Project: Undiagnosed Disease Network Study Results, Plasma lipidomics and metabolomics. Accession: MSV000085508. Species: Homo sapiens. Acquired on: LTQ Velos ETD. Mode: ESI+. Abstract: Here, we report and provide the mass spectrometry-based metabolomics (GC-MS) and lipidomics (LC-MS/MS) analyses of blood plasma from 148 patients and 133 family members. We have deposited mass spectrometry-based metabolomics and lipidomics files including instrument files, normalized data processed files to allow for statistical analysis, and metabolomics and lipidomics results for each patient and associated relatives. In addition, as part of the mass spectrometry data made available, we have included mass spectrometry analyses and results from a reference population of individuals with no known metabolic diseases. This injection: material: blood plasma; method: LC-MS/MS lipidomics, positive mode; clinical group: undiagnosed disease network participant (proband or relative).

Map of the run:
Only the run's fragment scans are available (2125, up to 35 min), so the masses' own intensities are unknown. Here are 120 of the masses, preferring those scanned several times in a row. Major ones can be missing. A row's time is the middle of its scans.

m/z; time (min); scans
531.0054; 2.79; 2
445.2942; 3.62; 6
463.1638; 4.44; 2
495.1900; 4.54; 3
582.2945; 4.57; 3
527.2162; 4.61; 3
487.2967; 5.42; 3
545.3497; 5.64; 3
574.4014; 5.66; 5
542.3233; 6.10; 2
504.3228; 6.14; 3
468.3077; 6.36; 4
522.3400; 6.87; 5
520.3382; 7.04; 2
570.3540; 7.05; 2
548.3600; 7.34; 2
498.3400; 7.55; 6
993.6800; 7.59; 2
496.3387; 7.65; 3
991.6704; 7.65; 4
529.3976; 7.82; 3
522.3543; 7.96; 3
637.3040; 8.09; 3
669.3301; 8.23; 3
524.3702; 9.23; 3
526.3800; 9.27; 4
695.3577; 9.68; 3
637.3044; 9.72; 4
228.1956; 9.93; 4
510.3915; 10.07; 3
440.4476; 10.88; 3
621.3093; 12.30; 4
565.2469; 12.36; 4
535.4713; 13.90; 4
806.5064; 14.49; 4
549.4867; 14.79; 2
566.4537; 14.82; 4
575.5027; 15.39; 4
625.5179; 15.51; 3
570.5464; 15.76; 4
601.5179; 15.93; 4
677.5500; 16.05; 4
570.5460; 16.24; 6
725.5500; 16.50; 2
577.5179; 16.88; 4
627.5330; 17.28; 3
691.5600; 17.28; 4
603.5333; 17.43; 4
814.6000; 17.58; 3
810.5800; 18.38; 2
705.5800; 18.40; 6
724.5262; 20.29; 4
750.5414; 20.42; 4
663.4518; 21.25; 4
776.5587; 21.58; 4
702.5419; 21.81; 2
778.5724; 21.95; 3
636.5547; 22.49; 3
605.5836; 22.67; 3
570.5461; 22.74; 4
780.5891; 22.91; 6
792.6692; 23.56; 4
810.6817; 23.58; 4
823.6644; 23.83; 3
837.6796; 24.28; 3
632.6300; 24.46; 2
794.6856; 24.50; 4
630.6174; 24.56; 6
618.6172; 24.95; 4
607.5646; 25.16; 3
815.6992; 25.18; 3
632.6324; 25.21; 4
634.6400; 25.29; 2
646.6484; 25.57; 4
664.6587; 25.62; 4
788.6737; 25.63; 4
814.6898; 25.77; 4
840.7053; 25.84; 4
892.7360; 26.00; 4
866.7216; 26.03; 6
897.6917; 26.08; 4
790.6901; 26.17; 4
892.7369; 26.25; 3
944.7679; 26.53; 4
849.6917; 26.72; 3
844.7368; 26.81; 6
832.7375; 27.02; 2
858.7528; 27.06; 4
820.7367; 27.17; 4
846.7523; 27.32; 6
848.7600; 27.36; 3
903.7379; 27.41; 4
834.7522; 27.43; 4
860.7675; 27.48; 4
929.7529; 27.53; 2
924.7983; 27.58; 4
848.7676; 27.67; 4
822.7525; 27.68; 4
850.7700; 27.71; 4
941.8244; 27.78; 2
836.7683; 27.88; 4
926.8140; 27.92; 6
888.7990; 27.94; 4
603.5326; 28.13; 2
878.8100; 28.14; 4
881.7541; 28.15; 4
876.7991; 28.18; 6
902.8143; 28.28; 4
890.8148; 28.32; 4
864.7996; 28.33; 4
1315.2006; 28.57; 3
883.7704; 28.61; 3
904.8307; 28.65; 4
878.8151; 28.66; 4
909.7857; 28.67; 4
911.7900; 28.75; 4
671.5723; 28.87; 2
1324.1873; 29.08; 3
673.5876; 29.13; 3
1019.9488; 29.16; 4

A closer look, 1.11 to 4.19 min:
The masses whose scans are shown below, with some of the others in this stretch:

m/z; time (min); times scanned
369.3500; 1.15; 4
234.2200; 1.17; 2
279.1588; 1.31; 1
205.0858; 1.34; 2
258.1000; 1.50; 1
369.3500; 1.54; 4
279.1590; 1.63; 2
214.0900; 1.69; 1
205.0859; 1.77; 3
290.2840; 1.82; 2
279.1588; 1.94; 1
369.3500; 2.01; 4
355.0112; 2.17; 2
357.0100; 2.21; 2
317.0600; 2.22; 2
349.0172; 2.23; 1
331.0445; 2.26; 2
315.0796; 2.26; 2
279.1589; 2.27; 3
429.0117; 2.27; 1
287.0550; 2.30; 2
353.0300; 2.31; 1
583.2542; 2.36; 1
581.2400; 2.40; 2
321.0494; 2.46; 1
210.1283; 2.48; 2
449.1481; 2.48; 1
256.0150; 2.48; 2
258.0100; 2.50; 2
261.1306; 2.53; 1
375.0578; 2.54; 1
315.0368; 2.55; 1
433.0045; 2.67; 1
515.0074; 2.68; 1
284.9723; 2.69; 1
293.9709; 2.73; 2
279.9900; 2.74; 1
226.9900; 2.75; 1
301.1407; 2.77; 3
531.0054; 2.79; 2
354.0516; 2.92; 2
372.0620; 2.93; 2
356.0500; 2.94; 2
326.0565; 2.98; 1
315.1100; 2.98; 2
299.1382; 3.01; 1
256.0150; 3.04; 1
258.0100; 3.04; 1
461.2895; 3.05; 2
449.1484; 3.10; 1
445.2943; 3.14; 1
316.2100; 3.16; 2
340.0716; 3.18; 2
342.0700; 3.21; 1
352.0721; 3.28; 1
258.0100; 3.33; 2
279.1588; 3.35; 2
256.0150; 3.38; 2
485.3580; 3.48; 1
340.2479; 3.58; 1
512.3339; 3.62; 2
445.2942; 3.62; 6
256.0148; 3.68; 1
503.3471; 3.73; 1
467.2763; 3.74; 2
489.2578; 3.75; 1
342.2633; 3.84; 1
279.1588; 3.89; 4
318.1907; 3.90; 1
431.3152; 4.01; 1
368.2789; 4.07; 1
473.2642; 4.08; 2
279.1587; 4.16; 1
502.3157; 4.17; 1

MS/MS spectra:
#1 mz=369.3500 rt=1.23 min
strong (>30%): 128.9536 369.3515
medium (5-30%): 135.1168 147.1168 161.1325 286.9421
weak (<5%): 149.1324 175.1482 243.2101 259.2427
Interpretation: Best ion formula, uncertain: C27H45+. This scan alone may not settle the call.

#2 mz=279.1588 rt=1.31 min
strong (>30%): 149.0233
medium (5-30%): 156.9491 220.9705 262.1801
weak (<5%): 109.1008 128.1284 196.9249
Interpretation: Ion C16H23O4+, likely [M+H]+ of C16H22O4; structure open. Likely class: Benzene and substituted derivatives.
Peak formulas, by exact mass: m/z 149.0233 C8H5O3+ (loss of C8H18O)

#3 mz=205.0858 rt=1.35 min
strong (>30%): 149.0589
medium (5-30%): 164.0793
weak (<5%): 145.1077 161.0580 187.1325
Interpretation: Best ion formula, uncertain: C12H13O3+.
Peak formulas, by exact mass: m/z 149.0589 C9H9O2+ (loss of C3H4O)

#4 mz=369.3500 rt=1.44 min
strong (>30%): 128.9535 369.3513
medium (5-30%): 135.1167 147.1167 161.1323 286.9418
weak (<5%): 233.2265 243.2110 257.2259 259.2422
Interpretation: Best ion formula, uncertain: C27H45+. This scan alone may not settle the call.

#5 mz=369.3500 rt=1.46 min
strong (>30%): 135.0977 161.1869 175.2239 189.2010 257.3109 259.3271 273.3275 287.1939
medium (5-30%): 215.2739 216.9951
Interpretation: Best ion formula, uncertain: C27H45+. This scan alone may not settle the call. Much of the strong signal is not assigned to this ion.

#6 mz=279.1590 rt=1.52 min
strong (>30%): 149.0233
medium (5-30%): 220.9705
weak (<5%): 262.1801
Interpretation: Ion C16H23O4+, likely [M+H]+ of C16H22O4; structure open. Likely class: Benzene and substituted derivatives.
Peak formulas, by exact mass: m/z 149.0233 C8H5O3+ (loss of C8H18O)

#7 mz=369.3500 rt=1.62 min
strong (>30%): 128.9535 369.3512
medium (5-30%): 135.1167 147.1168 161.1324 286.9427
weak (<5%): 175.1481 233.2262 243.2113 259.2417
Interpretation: Best ion formula, uncertain: C27H45+. This scan alone may not settle the call.

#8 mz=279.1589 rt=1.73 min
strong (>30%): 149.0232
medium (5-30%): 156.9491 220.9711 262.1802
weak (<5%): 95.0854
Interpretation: Ion C16H23O4+, likely [M+H]+ of C16H22O4; structure open. Likely class: Benzene and substituted derivatives.
Peak formulas, by exact mass: m/z 149.0232 C8H5O3+ (loss of C8H18O)

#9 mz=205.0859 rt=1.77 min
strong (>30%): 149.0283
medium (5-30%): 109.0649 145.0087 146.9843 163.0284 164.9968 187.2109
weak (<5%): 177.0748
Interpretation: Best ion formula, uncertain: C12H13O3+. This scan alone may not settle the call. Much of the strong signal is not assigned to this ion.

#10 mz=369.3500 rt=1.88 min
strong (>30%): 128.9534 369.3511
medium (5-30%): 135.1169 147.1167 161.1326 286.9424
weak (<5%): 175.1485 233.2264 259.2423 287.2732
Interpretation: Best ion formula, uncertain: C27H45+. This scan alone may not settle the call.

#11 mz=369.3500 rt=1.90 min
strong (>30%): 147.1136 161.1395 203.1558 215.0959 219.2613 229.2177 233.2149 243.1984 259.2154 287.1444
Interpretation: Best ion formula, uncertain: C27H45+. This scan alone may not settle the call. Much of the strong signal is not assigned to this ion.

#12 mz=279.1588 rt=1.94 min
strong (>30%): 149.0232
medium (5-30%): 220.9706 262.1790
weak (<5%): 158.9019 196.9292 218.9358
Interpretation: Ion C16H23O4+, likely [M+H]+ of C16H22O4; structure open. Likely class: Benzene and substituted derivatives.
Peak formulas, by exact mass: m/z 149.0232 C8H5O3+ (loss of C8H18O)

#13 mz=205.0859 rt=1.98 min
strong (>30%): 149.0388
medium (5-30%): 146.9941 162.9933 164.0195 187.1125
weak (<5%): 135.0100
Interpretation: Ion C12H13O3+, likely [M+H]+ of C12H12O3; structure open.

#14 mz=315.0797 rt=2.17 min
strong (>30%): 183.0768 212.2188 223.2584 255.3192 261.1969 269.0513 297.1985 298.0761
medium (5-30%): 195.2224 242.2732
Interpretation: Best ion formula, uncertain: C10H16N2NaO8+. This ion alone may not settle the call.

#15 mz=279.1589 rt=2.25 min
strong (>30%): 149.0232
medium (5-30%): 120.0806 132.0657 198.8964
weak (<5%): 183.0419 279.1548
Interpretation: Ion C16H23O4+, likely [M+H]+ of C16H22O4; structure open. This scan alone may not settle the call.
Peak formulas, by exact mass: m/z 149.0232 C8H5O3+ (loss of C8H18O)

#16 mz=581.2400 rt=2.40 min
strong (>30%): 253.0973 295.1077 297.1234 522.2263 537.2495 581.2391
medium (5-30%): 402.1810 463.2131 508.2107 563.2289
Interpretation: Ion C33H33N4O6+, likely [M+H]+ of C33H32N4O6; structure open. Likely class: Tetrapyrroles and derivatives.
Peak formulas, by exact mass: m/z 253.0973 C15H13N2O2+ | m/z 295.1077 C17H15N2O3+ | m/z 297.1234 C17H17N2O3+ | m/z 402.1810 C24H24N3O3+ (loss of C9H9NO3) | m/z 508.2107 C32H30NO5+ (loss of CH3N3O) | m/z 537.2495 C32H33N4O4+ (loss of CO2) | m/z 563.2289 C33H31N4O5+ (loss of H2O) | m/z 581.2391 C33H33N4O6+ precursor

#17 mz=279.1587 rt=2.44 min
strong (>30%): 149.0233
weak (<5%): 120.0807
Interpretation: Ion C16H23O4+, likely [M+H]+ of C16H22O4; structure open. Likely class: Benzene and substituted derivatives.
Peak formulas, by exact mass: m/z 149.0233 C8H5O3+ (loss of C8H18O)

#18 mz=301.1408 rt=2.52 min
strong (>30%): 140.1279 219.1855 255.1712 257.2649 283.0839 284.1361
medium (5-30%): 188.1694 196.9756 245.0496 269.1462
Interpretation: Ion formula C16H22NaO4+; adduct and structure open. This ion alone may not settle the call. Much of the strong signal is not assigned to this ion.

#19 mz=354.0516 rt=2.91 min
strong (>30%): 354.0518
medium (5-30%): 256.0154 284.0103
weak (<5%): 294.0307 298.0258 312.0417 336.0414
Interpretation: Candidate ion formulas, none certain: C19H13ClNO4+ 0.40. Mass differences fit H2O to 336.0414.

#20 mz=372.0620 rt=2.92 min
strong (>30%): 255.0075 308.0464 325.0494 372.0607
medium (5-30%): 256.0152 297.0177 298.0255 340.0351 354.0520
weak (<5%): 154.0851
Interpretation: Candidate ion formulas, none certain: C15H15N3NaO5S+ 0.11; C11H19ClN3O7S+ 0.10. Mass differences fit H2O to 354.0520, CH2O2 + H2O to 308.0464.

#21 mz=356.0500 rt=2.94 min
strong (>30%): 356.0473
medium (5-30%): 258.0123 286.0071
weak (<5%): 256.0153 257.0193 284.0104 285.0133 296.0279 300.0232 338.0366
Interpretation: Candidate ion formulas, none certain: C16H13ClF2NO4+ 0.35.

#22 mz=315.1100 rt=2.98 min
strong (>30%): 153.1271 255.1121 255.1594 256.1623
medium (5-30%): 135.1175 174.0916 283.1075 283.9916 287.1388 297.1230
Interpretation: Mass differences fit C2H8NO4P to 174.0916. Small ions: 153.1271 C10H17O+.

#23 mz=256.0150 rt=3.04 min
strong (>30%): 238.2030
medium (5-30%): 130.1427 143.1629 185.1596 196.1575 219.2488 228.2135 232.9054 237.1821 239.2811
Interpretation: Best ion formula, uncertain: C9H8Cl2N5+. Much of the strong signal is not assigned to this ion.

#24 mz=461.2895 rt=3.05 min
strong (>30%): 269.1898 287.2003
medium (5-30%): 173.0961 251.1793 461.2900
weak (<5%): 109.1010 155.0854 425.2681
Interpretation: Ion C27H41O6+, likely [M+H]+ of C27H40O6; structure open. Likely class: Steroids and steroid derivatives.
Peak formulas, by exact mass: m/z 173.0961 C12H13O+ | m/z 251.1793 C19H23+ | m/z 269.1898 C19H25O+ (loss of C8H16O5) | m/z 287.2003 C19H27O2+ (loss of C8H14O4) | m/z 461.2900 C27H41O6+ precursor

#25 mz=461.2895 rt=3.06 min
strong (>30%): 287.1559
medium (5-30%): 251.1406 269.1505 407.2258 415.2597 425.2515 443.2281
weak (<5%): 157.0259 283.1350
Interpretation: Ion formula C27H41O6+; adduct and structure open. This scan alone may not settle the call. Much of the strong signal is not assigned to this ion.

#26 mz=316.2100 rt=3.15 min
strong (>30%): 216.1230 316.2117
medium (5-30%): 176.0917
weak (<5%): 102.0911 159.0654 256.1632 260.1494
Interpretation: [M+H]+ of C16H29NO5; best candidate, uncertain: COC(=O)CCC(=O)OCCN1C(C)(C)CC(O)CC1(C)C.
Ranked candidates for C16H29NO5 [M+H]+: 0.64 COC(=O)CCC(=O)OCCN1C(C)(C)CC(O)CC1(C)C | 0.06 C=C(CC(=O)OC)OOCCN1C(C)(C)CC(O)CC1(C)C | 0.03 COC(=O)CCC(=O)OCCN1C(C)(C)CCC(O)C1(C)C | 0.27 other
Peak formulas, by exact mass: m/z 102.0911 C5H12NO+ | m/z 159.0654 C7H11O4+ (loss of C9H19NO) | m/z 176.0917 C7H14NO4+ (loss of C9H16O) | m/z 216.1230 C10H18NO4+ (loss of C6H12O) | m/z 316.2117 C16H30NO5+ precursor

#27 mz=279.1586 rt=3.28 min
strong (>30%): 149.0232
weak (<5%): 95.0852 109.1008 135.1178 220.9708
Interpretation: [M+H]+ of C16H22O4; a weak lead is Dibutyl phthalate, CCCCOC(=O)c1ccccc1C(=O)OCCCC or something close to it. Likely class: Benzene and substituted derivatives.
Peak formulas, by exact mass: m/z 95.0852 C7H11+ (loss of C9H12O4) | m/z 149.0232 C8H5O3+ (loss of C8H18O)

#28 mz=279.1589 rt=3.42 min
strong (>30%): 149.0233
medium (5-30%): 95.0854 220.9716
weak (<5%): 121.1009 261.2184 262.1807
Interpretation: Ion C16H23O4+, likely [M+H]+ of C16H22O4; structure open. Likely class: Benzene and substituted derivatives.
Peak formulas, by exact mass: m/z 95.0854 C7H11+ (loss of C9H12O4) | m/z 149.0233 C8H5O3+ (loss of C8H18O)

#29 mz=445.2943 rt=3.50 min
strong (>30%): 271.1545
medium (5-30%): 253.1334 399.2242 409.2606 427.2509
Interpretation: Ion formula C27H41O5+; adduct and structure open. This scan alone may not settle the call.
Peak formulas, by exact mass: m/z 271.1545 C14H23O5+ (loss of C13H18)

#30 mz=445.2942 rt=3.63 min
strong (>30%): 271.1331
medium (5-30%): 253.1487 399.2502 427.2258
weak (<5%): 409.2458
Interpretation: Ion C27H41O5+, likely [M+H]+ of C27H40O5; structure open. This scan alone may not settle the call.
Peak formulas, by exact mass: m/z 271.1331 C17H19O3+ (loss of C10H22O2)

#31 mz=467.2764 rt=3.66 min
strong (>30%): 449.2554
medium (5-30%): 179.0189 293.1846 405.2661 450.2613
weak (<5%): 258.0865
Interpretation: Ion formula C27H40NaO5+; adduct and structure open. This ion alone may not settle the call. Much of the strong signal is not assigned to this ion.

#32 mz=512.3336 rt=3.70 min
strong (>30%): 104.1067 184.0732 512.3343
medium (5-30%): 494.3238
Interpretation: A weak lead: LPC 16:0;O, C24H50NO8P, [M+H]+.
Peak formulas, by exact mass: m/z 104.1067 C5H14NO+ | m/z 184.0732 C5H15NO4P+ | m/z 494.3238 C24H49NO7P+ (loss of H2O) | m/z 512.3343 C24H51NO8P+ precursor

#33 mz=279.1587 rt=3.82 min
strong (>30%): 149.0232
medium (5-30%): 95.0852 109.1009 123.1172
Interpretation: [M+H]+ of C16H22O4; a weak lead is Dibutyl phthalate, CCCCOC(=O)c1ccccc1C(=O)OCCCC or something close to it.
Peak formulas, by exact mass: m/z 95.0852 C7H11+ (loss of C9H12O4) | m/z 109.1009 C8H13+ (loss of C8H10O4) | m/z 123.1172 C9H15+ (loss of C7H8O4) | m/z 149.0232 C8H5O3+ (loss of C8H18O)

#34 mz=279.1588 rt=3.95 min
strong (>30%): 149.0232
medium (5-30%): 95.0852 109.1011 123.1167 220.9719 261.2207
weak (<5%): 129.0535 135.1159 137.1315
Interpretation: [M+H]+ of C16H22O4; a weak lead is Dibutyl phthalate, CCCCOC(=O)c1ccccc1C(=O)OCCCC or something close to it. Likely class: Benzene and substituted derivatives.
Peak formulas, by exact mass: m/z 95.0852 C7H11+ (loss of C9H12O4) | m/z 109.1011 C8H13+ (loss of C8H10O4) | m/z 123.1167 C9H15+ (loss of C7H8O4) | m/z 137.1315 C10H17+ (loss of C6H6O4) | m/z 149.0232 C8H5O3+ (loss of C8H18O)

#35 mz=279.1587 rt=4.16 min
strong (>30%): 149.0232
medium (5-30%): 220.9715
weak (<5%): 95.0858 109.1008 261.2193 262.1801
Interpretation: Ion C16H23O4+, likely [M+H]+ of C16H22O4; structure open. Likely class: Benzene and substituted derivatives.
Peak formulas, by exact mass: m/z 95.0858 C7H11+ (loss of C9H12O4) | m/z 149.0232 C8H5O3+ (loss of C8H18O)

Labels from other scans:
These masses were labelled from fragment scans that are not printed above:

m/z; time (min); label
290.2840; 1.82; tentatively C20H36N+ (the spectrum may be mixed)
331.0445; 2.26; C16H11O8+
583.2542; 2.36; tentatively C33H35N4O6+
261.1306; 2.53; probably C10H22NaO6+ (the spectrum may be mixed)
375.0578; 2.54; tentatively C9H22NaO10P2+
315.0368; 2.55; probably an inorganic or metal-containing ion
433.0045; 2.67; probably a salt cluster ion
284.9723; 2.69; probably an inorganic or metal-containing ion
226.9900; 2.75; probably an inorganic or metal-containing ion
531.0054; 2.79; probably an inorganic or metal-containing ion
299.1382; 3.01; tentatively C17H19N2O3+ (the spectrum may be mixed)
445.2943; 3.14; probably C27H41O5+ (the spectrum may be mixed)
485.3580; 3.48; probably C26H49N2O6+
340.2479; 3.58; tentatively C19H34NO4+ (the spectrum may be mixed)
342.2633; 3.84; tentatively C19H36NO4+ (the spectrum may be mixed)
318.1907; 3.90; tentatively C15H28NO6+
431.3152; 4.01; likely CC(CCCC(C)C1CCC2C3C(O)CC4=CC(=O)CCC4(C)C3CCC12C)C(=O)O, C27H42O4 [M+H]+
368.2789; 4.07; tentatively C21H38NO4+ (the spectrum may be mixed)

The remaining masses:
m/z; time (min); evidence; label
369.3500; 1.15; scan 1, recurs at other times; tentatively C27H45+ (perhaps background, or a peak's tail)
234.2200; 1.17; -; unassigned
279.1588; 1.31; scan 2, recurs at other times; probably C16H22O4 [M+H]+ (perhaps background, or a peak's tail)
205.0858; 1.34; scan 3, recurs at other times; tentatively C12H13O3+ (perhaps background, or a peak's tail)
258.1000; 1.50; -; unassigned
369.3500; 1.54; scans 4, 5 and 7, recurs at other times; tentatively C27H45+ (perhaps background, or a peak's tail)
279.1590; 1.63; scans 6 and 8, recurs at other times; probably C16H22O4 [M+H]+ (perhaps background, or a peak's tail)
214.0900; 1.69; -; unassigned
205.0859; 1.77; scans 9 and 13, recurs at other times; probably C12H12O3 [M+H]+ (perhaps background, or a peak's tail)
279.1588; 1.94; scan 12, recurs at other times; probably C16H22O4 [M+H]+ (perhaps background, or a peak's tail)
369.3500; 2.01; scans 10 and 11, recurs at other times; tentatively C27H45+ (perhaps background, or a peak's tail)
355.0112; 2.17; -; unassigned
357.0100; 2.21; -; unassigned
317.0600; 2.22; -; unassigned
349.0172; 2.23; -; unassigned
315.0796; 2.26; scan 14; tentatively C10H16N2NaO8+
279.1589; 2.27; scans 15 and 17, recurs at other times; probably C16H22O4 [M+H]+ (perhaps background, or a peak's tail)
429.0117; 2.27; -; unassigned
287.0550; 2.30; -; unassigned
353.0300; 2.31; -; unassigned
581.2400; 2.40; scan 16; probably C33H32N4O6 [M+H]+
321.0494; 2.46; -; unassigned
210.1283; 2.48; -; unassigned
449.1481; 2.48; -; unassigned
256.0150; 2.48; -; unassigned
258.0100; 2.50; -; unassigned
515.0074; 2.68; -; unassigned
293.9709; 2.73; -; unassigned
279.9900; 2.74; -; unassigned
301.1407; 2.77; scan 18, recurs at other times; probably C16H22NaO4+ (the spectrum may be mixed) (perhaps background, or a peak's tail)
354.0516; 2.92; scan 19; unassigned
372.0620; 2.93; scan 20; unassigned
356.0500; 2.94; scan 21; unassigned
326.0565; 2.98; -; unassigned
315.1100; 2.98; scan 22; unassigned
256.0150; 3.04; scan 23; tentatively C9H8Cl2N5+ (the spectrum may be mixed)
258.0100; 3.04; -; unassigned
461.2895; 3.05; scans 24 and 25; probably C27H40O6 [M+H]+
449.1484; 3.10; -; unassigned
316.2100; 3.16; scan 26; tentatively COC(=O)CCC(=O)OCCN1C(C)(C)CC(O)CC1(C)C, C16H29NO5 [M+H]+, usually a lab contaminant
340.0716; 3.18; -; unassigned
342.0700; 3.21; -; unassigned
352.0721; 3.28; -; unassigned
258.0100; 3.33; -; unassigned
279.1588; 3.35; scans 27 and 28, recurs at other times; tentatively Dibutyl phthalate or an isomer, C16H22O4 [M+H]+, usually a lab contaminant (perhaps background, or a peak's tail)
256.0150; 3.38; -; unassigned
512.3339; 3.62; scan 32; tentatively LPC 16:0;O, C24H50NO8P [M+H]+
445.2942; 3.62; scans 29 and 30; probably C27H40O5 [M+H]+
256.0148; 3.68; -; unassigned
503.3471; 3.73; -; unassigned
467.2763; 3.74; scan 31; probably C27H40NaO5+ (the spectrum may be mixed)
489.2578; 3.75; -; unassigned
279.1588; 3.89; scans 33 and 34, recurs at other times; tentatively Dibutyl phthalate or an isomer, C16H22O4 [M+H]+, usually a lab contaminant (perhaps background, or a peak's tail)
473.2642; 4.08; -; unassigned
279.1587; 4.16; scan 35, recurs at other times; probably C16H22O4 [M+H]+ (perhaps background, or a peak's tail)
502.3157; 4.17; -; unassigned